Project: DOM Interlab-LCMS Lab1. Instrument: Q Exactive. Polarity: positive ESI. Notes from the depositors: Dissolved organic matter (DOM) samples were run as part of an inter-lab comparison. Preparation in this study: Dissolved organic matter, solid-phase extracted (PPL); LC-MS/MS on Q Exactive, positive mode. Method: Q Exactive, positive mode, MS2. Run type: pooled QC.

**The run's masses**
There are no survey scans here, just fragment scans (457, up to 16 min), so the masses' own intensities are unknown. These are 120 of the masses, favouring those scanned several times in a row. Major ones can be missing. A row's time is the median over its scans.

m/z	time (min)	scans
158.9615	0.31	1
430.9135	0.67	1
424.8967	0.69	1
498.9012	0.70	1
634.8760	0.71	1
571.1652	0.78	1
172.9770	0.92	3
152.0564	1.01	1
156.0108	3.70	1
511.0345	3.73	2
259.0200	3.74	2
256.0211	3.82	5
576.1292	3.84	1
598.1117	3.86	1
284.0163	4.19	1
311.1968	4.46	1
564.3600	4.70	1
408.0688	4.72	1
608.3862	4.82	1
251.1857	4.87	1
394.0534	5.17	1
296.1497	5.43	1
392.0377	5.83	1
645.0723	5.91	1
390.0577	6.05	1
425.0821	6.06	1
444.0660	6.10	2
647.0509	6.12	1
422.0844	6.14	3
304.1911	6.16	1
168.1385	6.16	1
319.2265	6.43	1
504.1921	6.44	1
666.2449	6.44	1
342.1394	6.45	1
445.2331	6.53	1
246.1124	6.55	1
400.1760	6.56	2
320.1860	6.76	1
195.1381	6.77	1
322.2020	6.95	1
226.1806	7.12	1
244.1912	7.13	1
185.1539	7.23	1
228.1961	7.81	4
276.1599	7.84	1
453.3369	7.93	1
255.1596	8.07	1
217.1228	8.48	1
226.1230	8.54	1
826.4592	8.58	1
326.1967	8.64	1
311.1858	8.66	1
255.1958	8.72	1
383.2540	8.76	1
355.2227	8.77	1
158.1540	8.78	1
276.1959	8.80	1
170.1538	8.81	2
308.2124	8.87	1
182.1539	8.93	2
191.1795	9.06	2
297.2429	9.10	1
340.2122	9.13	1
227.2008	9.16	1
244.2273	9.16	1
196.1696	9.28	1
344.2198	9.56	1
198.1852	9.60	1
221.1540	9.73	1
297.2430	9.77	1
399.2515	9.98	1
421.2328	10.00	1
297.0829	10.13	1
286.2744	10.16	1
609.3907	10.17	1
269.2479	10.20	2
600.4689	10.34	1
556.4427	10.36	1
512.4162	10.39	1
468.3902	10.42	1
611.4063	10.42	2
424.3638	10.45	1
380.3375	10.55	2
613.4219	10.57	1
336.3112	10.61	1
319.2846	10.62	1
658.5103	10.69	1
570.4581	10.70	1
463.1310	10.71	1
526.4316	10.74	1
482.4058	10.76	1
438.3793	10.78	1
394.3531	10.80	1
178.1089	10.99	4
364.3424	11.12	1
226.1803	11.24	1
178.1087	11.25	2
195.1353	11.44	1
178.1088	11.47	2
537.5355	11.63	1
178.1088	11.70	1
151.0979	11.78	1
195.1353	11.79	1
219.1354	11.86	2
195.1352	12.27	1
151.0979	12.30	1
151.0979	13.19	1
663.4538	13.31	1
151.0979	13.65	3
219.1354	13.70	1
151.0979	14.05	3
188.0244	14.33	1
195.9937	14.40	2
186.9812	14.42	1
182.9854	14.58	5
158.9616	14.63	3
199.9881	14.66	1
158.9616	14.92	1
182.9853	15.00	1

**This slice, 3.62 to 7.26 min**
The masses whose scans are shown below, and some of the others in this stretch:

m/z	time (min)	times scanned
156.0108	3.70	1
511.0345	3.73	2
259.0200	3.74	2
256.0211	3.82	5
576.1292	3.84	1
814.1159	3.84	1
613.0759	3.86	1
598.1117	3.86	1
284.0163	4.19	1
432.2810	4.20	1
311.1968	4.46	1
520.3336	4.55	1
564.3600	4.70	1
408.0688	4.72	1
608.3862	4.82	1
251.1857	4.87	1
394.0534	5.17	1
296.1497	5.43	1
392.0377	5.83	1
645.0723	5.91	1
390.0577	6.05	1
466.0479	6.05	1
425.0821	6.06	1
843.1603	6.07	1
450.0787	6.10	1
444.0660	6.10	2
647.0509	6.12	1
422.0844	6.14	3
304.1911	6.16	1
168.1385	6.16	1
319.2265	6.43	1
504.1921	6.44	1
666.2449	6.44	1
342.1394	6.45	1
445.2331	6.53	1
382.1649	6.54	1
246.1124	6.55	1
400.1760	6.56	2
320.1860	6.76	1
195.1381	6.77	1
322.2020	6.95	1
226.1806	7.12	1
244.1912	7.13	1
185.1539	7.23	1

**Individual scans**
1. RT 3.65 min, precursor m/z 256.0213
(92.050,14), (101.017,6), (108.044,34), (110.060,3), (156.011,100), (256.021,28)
C9H9N3O2S2, seen as [M+H]+. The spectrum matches Sulfathiazole, Nc1ccc(S(=O)(=O)Nc2nccs2)cc1 (MSI level 2). Isomers are not excluded. Compound class: Benzene and substituted derivatives.
Peaks:
- 92.050 C6H6N+ (piece *c1ccc(N)cc1)
- 101.017 C3H5N2S+
- 108.044 C6H6NO+
- 156.011 C6H6NO2S+ (piece *S(=O)(=O)c1ccc(N)cc1)
- 256.021 C9H10N3O2S2+ precursor

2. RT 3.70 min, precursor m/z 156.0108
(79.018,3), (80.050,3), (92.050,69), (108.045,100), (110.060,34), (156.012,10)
Sulfanilic acid, Nc1ccc(S(=O)(=O)O)cc1; C6H7NO3S, [M+H-H2O]+. No standard was run. Class: Benzene and substituted derivatives.
Peaks:
- 92.050 C6H6N+ (piece *c1ccc(N)cc1)
- 108.045 C6H6NO+ (OS lost)
- 156.012 C6H6NO2S+ precursor
Ranked candidates for C6H7NO3S [M+H-H2O]+:
- Sulfanilic acid, Nc1ccc(S(=O)(=O)O)cc1 (0.96)
- none of these (0.04)

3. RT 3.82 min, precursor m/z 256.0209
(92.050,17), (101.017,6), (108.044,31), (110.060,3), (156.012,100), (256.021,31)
Neutral formula C9H9N3O2S2 ([M+H]+); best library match Sulfathiazole, SMILES Nc1ccc(S(=O)(=O)Nc2nccs2)cc1. No standard was run, so an isomer is possible. (Benzene and substituted derivatives).
Peaks:
- 92.050 C6H6N+ (piece *c1ccc(N)cc1)
- 101.017 C3H5N2S+
- 108.044 C6H6NO+
- 156.012 C6H6NO2S+ (piece *S(=O)(=O)c1ccc(N)cc1)
- 256.021 C9H10N3O2S2+ precursor

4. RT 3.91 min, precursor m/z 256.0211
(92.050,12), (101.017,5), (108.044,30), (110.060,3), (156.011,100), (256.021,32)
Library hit: Sulfathiazole; C9H9N3O2S2; [M+H]+; Nc1ccc(S(=O)(=O)Nc2nccs2)cc1. A positional isomer or stereoisomer could give the same spectrum. (Benzenoids / Benzene and substituted derivatives).
Peaks:
- 92.050 C6H6N+ (piece *c1ccc(N)cc1)
- 101.017 C3H5N2S+
- 108.044 C6H6NO+
- 156.011 C6H6NO2S+ (piece *S(=O)(=O)c1ccc(N)cc1)
- 256.021 C9H10N3O2S2+ precursor

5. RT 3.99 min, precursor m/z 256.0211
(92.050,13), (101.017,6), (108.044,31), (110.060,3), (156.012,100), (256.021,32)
Level 2: Sulfathiazole | C9H9N3O2S2 | [M+H]+ | Nc1ccc(S(=O)(=O)Nc2nccs2)cc1. Belongs to Benzenoids > Benzene and substituted derivatives.
Peaks:
- 92.050 C6H6N+ (piece *c1ccc(N)cc1)
- 101.017 C3H5N2S+
- 108.044 C6H6NO+
- 156.012 C6H6NO2S+ (piece *S(=O)(=O)c1ccc(N)cc1)
- 256.021 C9H10N3O2S2+ precursor

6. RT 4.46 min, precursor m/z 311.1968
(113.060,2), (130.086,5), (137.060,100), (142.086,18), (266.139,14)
Ion C16H27N2O4+, likely [M+NH4]+ of C16H23NO4; structure open.
Peaks:
- 130.086 C6H12NO2+
- 137.060 C8H9O2+
- 142.086 C7H12NO2+
- 266.139 C14H20NO4+ (C2H7N lost)

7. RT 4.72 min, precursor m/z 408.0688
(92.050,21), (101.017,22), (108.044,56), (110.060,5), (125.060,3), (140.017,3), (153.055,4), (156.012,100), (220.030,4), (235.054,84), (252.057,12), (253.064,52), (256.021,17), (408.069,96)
Ion formula probably C17H18N3O5S2+. Class: Benzene and substituted derivatives.
Peaks:
- 92.050 C6H6N+
- 101.017 C3H5N2S+
- 108.044 C6H6NO+
- 110.060 C6H8NO+
- 153.055 C8H9O3+
- 156.012 C6H6NO2S+
- 235.054 C11H11N2O2S+
- 252.057 C11H12N2O3S+•
- 253.064 C11H13N2O3S+
- 256.021 C9H10N3O2S2+
- 408.069 C17H18N3O5S2+ precursor

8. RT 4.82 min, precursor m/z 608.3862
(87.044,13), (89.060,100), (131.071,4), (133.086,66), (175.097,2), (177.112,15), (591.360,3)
[M+NH4]+ of C26H54O14. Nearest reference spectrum HO-PEG13-OH, C(COCCOCCOCCOCCOCCO)OCCOCCOCCOCCOCCOCCOCCO; the fit is partial, so an isomer is as likely.
Peaks:
- 87.044 C4H7O2+
- 89.060 C4H9O2+
- 133.086 C6H13O3+
- 177.112 C8H17O4+

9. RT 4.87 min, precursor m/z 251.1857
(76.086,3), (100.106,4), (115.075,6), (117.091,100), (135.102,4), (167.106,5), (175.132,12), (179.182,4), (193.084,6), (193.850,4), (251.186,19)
Ion C12H27O5+, likely [M+H]+ of C12H26O5; structure open. Class: Organooxygen compounds.
Peaks:
- 115.075 C6H11O2+
- 117.091 C6H13O2+
- 135.102 C6H15O3+
- 167.106 C10H15O2+
- 175.132 C9H19O3+ (C3H8O2 lost)
- 251.186 C12H27O5+ precursor
Ranked candidates for C12H26O5 [M+H]+:
- CC(O)COCC(C)OC(C)COCC(C)O (0.29)
- Tetrapropylene glycol, CC(O)COC(C)COC(C)COC(C)CO (0.18)
- CC(O)COC(C)COCC(C)OCC(C)O (0.17)
- 1-[2-[2-(2-hydroxypropoxy)propoxy]propoxy]propan-2-ol, CC(O)COCC(C)OCC(C)OCC(C)O (0.09)
- 3-[3-[3-(3-hydroxypropoxy)propoxy]propoxy]propan-1-ol, OCCCOCCCOCCCOCCCO (0.09)
- none of these (0.18)

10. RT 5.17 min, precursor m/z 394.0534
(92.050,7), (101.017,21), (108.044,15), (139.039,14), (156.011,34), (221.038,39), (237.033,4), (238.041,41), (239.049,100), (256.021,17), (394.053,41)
Formula candidates: C16H16N3O5S2+, score 0.75. The first would be C16H15N3O5S2 as [M+H]+. Assuming C16H16N3O5S2+: assigned ions: 256.021 C9H10N3O2S2+, 239.049 C10H11N2O3S+, 221.038 C10H9N2O2S+, 156.011 C6H6NO2S+, 139.039 C7H7O3+, 108.044 C6H6NO+, 101.017 C3H5N2S+, 92.050 C6H6N+.

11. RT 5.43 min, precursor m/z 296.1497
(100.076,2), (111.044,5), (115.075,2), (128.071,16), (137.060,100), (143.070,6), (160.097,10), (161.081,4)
Composition C15H22NO5+; not identified further. Class: Phenols.
Peaks:
- 111.044 C6H7O2+
- 128.071 C6H10NO2+
- 137.060 C8H9O2+
- 143.070 C7H11O3+
- 160.097 C7H14NO3+
- 161.081 C7H13O4+

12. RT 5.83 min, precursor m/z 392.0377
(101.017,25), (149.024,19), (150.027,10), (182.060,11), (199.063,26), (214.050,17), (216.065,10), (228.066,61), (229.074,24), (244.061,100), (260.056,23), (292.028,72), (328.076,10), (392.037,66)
Ion C16H14N3O5S2+, likely [M+H]+ of C16H13N3O5S2; structure open. Class: Benzene and substituted derivatives.
Peaks:
- 101.017 C3H5N2S+
- 149.024 C8H5O3+
- 216.065 C12H10NO3+
- 228.066 C13H10NO3+
- 229.074 C13H11NO3+•
- 244.061 C13H10NO4+
- 292.028 C13H10NO5S+
- 328.076 C16H14N3O3S+ (O2S lost)
- 392.037 C16H14N3O5S2+ precursor

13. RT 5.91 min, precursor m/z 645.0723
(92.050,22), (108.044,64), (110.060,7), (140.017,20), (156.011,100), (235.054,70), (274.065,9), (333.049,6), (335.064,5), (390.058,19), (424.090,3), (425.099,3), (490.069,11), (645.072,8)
By mass alone: 110.060 C6H8NO+, 92.050 C6H6N+.

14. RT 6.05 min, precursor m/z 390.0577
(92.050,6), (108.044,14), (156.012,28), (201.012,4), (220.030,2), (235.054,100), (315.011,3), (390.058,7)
Ion C17H16N3O4S2+, likely [M+H]+ of C17H15N3O4S2; structure open. Class: Benzene and substituted derivatives.
Peaks:
- 92.050 C6H6N+
- 108.044 C6H6NO+
- 156.012 C6H6NO2S+
- 235.054 C11H11N2O2S+
- 390.058 C17H16N3O4S2+ precursor

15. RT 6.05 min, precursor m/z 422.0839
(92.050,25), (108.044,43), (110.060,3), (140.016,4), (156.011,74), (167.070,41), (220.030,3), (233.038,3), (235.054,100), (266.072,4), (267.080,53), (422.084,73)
Ion C18H20N3O5S2+, likely [M+H]+ of C18H19N3O5S2; structure open. Class: Benzene and substituted derivatives.
Peaks:
- 92.050 C6H6N+
- 108.044 C6H6NO+
- 140.016 C6H6NOS+
- 156.011 C6H6NO2S+
- 167.070 C9H11O3+
- 235.054 C11H11N2O2S+
- 267.080 C12H15N2O3S+
- 422.084 C18H20N3O5S2+ precursor

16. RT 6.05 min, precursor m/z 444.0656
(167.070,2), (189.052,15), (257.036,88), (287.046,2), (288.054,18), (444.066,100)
Elutes with scan 15, and together they fit one molecule, C18H19N3O5S2, as [M+H]+ there and [M+Na]+ here. The ion is then C18H19N3NaO5S2+.
Peaks:
- 288.054 C12H13N2NaO3S+•
- 444.066 C18H19N3NaO5S2+ precursor

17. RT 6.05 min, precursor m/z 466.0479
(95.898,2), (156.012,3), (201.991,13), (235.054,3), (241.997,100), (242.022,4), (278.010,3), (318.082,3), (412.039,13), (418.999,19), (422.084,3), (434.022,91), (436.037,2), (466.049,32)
Neutral losses: CH4O to 434.022. Formula candidates: C16H20NO11S2+, score 0.24; C19H17ClN3O7S+, score 0.09.

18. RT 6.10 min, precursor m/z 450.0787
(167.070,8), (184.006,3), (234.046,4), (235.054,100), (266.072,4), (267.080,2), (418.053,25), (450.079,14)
Neutral losses: CH4O to 418.053. Formula candidates: C19H20N3O6S2+, score 0.43.

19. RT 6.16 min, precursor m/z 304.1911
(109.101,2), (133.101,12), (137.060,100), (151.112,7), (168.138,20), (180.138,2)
Composition C18H26NO3+; not identified further. Class: Phenols.
Peaks:
- 133.101 C10H13+
- 137.060 C8H9O2+
- 151.112 C10H15O+
- 168.138 C10H18NO+

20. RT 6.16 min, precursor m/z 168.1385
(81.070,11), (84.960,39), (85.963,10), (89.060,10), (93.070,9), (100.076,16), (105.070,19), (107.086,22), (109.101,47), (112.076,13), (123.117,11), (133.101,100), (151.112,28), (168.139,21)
Composition C10H18NO+; not identified further.
Peaks:
- 81.070 C6H9+ (C4H9NO lost)
- 93.070 C7H9+ (C3H9NO lost)
- 100.076 C5H10NO+ (C5H8 lost)
- 105.070 C8H9+
- 107.086 C8H11+ (C2H7NO lost)
- 109.101 C8H13+ (C2H5NO lost)
- 112.076 C6H10NO+ (C4H8 lost)
- 123.117 C9H15+ (CH3NO lost)
- 133.101 C10H13+ (H2O + NH3 lost)
- 151.112 C10H15O+ (NH3 lost)
- 168.139 C10H18NO+ precursor

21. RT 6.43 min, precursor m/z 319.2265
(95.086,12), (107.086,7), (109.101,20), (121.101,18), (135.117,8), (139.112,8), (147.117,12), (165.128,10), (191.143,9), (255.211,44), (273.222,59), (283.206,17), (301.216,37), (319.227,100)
Composition C20H31O3+; not identified further. Class: Prenol lipids.
Peaks:
- 95.086 C7H11+
- 107.086 C8H11+
- 109.101 C8H13+
- 121.101 C9H13+
- 135.117 C10H15+
- 139.112 C9H15O+
- 147.117 C11H15+
- 165.128 C11H17O+
- 191.143 C13H19O+
- 255.211 C19H27+ (CH2O2 + H2O lost)
- 273.222 C19H29O+ (CH2O2 lost)
- 283.206 C20H27O+ (2 H2O lost)
- 301.216 C20H29O2+ (H2O lost)
- 319.227 C20H31O3+ precursor

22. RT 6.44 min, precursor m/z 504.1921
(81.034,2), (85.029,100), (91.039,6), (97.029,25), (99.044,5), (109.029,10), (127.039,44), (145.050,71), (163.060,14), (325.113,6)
Ion C18H34NO15+, likely [M+NH4]+ of C18H30O15; structure open. Class: Organooxygen compounds.
Peaks:
- 85.029 C4H5O2+
- 91.039 C3H7O3+
- 97.029 C5H5O2+
- 99.044 C5H7O2+
- 109.029 C6H5O2+
- 127.039 C6H7O3+
- 145.050 C6H9O4+
- 163.060 C6H11O5+
- 325.113 C12H21O10+

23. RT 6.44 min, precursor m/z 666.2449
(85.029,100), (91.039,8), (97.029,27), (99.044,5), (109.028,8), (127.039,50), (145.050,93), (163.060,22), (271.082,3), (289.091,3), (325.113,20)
Ion C24H44NO20+, likely [M+NH4]+ of C24H40O20; structure open. Class: Organooxygen compounds.
Peaks:
- 85.029 C4H5O2+
- 91.039 C3H7O3+
- 97.029 C5H5O2+
- 99.044 C5H7O2+
- 109.028 C6H5O2+
- 127.039 C6H7O3+
- 145.050 C6H9O4+
- 163.060 C6H11O5+
- 325.113 C12H21O10+
Ranked candidates for C24H40O20 [M+NH4]+:
- Cyclotetraglucose, OCC1OC2OCC3OC(OC4C(O)C(CO)OC(OCC5OC(OC(C1O)C2O)C(O)C(O)C5O)C4O)C(O)C(O)C3O (0.07)
- OC1C2COC3OC(COC4OC(COC5OC(COC(O2)C(O)C1O)C(O)C(O)C5O)C(O)C(O)C4O)C(O)C(O)C3O (0.05)
- none of these (0.88)

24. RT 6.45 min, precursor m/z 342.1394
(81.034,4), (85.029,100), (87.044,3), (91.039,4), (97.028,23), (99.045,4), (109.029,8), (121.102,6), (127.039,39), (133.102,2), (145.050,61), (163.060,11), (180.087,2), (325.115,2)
Ion C12H24NO10+, likely [M+NH4]+ of C12H20O10; structure open.
Peaks:
- 85.029 C4H5O2+
- 91.039 C3H7O3+
- 97.028 C5H5O2+
- 99.045 C5H7O2+
- 109.029 C6H5O2+
- 121.102 C9H13+
- 127.039 C6H7O3+
- 145.050 C6H9O4+
- 163.060 C6H11O5+
Ranked candidates for C12H20O10 [M+NH4]+:
- bis-fructose 2',1:2,1'-dianhydride, OCC1OC2(COC3(CO2)OC(CO)C(O)C3O)C(O)C1O (0.11)
- OCC1OC(O)C(O)C(O)C1OC1OC2COC(C2O)C1O (0.10)
- OCC1OC2OCC3(OCC(O)C(O)C3O)OC2C(O)C1O (0.10)
- OCC1OC2OC3C(OC(CO)C(O)C3O)OC2C(O)C1O (0.10)
- OCC1OC2OCC3(OC(CO)C(O)C3O)OC2C(O)C1O (0.09)
- none of these (0.50)

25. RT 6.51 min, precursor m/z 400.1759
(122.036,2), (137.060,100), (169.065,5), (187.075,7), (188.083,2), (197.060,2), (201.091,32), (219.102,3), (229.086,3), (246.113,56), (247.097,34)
Composition C22H26NO6+; not identified further.
Peaks:
- 137.060 C8H9O2+
- 169.065 C12H9O+
- 187.075 C12H11O2+
- 201.091 C13H13O2+
- 246.113 C14H16NO3+
- 247.097 C14H15O4+

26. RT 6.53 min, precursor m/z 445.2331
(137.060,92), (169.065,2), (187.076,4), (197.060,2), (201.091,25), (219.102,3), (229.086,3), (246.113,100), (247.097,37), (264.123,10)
Ion formula probably C24H33N2O6+.
Peaks:
- 137.060 C8H9O2+
- 187.076 C12H11O2+
- 201.091 C13H13O2+
- 246.113 C14H16NO3+
- 247.097 C14H15O4+
- 264.123 C14H18NO4+

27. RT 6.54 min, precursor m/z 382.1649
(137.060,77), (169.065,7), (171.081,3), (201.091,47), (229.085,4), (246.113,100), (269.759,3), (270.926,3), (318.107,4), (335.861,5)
Ion formula probably C22H24NO5+.
Peaks:
- 137.060 C8H9O2+
- 169.065 C12H9O+
- 201.091 C13H13O2+
- 246.113 C14H16NO3+

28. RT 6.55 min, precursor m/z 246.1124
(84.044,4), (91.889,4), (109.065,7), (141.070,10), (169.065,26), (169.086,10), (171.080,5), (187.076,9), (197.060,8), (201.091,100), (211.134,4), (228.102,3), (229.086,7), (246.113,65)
Composition C14H16NO3+; not identified further.
Peaks:
- 84.044 C4H6NO+
- 109.065 C7H9O+
- 141.070 C11H9+
- 169.065 C12H9O+ (C2H7NO2 lost)
- 169.086 C9H13O3+ (C5H3N lost)
- 171.080 C12H11O+ (C2H5NO2 lost)
- 187.076 C12H11O2+ (C2H5NO lost)
- 197.060 C13H9O2+
- 201.091 C13H13O2+ (CH3NO lost)
- 229.086 C14H13O3+ (NH3 lost)
- 246.113 C14H16NO3+ precursor

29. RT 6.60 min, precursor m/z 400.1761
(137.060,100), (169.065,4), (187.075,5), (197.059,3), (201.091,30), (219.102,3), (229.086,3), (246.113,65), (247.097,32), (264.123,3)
Composition C22H26NO6+; not identified further.
Peaks:
- 137.060 C8H9O2+
- 187.075 C12H11O2+
- 201.091 C13H13O2+
- 246.113 C14H16NO3+
- 247.097 C14H15O4+

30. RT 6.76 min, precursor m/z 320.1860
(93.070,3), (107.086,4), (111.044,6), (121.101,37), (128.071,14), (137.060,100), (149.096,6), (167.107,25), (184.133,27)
Composition C18H26NO4+; not identified further. Class: Phenols.
Peaks:
- 111.044 C6H7O2+
- 121.101 C9H13+
- 128.071 C6H10NO2+
- 137.060 C8H9O2+
- 149.096 C10H13O+
- 167.107 C10H15O2+
- 184.133 C10H18NO2+

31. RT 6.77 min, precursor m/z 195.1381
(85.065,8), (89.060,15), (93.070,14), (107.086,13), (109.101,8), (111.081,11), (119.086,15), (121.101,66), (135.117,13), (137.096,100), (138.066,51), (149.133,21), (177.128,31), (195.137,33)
Ion C12H19O2+, likely [M+H]+ of C12H18O2; structure open.
Peaks:
- 85.065 C5H9O+
- 93.070 C7H9+
- 107.086 C8H11+ (C4H8O2 lost)
- 109.101 C8H13+ (C4H6O2 lost)
- 111.081 C7H11O+ (C5H8O lost)
- 119.086 C9H11+ (C3H8O2 lost)
- 121.101 C9H13+ (C3H6O2 lost)
- 135.117 C10H15+ (C2H4O2 lost)
- 137.096 C9H13O+ (C3H6O lost)
- 149.133 C11H17+ (CH2O2 lost)
- 177.128 C12H17O+ (H2O lost)
- 195.137 C12H19O2+ precursor

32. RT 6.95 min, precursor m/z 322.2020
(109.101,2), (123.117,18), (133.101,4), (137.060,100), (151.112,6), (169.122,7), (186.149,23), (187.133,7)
Ion C18H28NO4+, likely [M+H]+ of C18H27NO4; structure open. Class: Phenols.
Peaks:
- 123.117 C9H15+
- 133.101 C10H13+
- 137.060 C8H9O2+
- 151.112 C10H15O+
- 169.122 C10H17O2+
- 186.149 C10H20NO2+
- 187.133 C10H19O3+
Ranked candidates for C18H27NO4 [M+H]+:
- COc1cc(CNC(=O)CCCCC=CC(C)CO)ccc1O (0.08)
- COc1cc(CNC(=O)CCCCCCCC(C)=O)ccc1O (in silico) (0.07)
- COc1cc(CNC(=O)CCCCC2OC2C(C)C)ccc1O (0.05)
- none of these (0.80)

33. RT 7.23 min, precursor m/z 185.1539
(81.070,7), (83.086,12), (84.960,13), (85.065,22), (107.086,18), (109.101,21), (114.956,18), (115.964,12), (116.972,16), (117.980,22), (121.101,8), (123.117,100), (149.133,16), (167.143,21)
Ion C11H21O2+, likely [M+H]+ of C11H20O2; structure open.
Peaks:
- 81.070 C6H9+
- 83.086 C6H11+
- 85.065 C5H9O+
- 107.086 C8H11+
- 109.101 C8H13+ (C3H8O2 lost)
- 121.101 C9H13+
- 123.117 C9H15+ (C2H6O2 lost)
- 149.133 C11H17+ (2 H2O lost)
- 167.143 C11H19O+ (H2O lost)

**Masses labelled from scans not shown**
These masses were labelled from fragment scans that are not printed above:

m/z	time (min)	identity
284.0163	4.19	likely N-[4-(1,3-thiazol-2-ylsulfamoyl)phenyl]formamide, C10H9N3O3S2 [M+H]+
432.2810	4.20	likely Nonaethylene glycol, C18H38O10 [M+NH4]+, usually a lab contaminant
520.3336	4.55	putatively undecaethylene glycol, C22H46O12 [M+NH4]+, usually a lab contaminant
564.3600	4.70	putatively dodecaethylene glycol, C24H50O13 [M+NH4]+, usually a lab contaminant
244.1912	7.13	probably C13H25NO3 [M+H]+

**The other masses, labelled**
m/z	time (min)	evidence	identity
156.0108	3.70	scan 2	Sulfanilic acid, C6H7NO3S [M+H-H2O]+, usually a lab contaminant
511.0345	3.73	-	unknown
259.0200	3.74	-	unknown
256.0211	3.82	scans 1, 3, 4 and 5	putatively Sulfathiazole, C9H9N3O2S2 [M+H]+, often an added standard
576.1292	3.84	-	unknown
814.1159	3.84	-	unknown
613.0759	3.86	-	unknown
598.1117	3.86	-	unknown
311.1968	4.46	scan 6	probably C16H23NO4 [M+NH4]+
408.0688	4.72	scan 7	tentatively C17H18N3O5S2+
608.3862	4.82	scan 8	tentatively HO-PEG13-OH or an isomer, C26H54O14 [M+NH4]+, usually a lab contaminant
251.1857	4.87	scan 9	probably C12H26O5 [M+H]+
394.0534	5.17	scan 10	unknown
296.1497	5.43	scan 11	C15H22NO5+
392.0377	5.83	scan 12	probably C16H13N3O5S2 [M+H]+
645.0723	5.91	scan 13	unknown
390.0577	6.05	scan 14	probably C17H15N3O4S2 [M+H]+
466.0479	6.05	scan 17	unknown
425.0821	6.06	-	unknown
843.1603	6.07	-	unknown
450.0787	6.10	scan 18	unknown
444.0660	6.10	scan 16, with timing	probably [M+Na]+ of the molecule that gives 422.0844 (C18H19N3O5S2)
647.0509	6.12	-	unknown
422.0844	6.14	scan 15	probably C18H19N3O5S2 [M+H]+
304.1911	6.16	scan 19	C18H26NO3+
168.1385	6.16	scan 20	C10H18NO+
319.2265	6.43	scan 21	C20H31O3+
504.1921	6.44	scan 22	probably C18H30O15 [M+NH4]+
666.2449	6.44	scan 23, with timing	probably [2M+NH4]+ of the molecule that gives 342.1394 (C12H20O10)
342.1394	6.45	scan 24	probably C12H20O10 [M+NH4]+
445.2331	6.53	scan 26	tentatively C24H33N2O6+
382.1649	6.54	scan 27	tentatively C22H24NO5+
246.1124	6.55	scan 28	C14H16NO3+
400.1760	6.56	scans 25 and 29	C22H26NO6+
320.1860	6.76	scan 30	C18H26NO4+
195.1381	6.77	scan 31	probably C12H18O2 [M+H]+
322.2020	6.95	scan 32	probably C18H27NO4 [M+H]+
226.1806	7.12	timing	probably [M+H-H2O]+ of the molecule that gives 244.1912 (C13H25NO3)
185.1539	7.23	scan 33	probably C11H20O2 [M+H]+

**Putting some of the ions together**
- At 6.14 min, 2 masses probably come from one molecule, C18H19N3O5S2: 422.0844 [M+H]+ and 444.0660 [M+Na]+.
- At 6.45 min, 2 masses probably come from one molecule, C12H20O10: 342.1394 [M+NH4]+ and 666.2449 [2M+NH4]+.
- At 7.13 min, 2 masses probably come from one molecule, C13H25NO3: 244.1912 [M+H]+ and 226.1806 [M+H-H2O]+.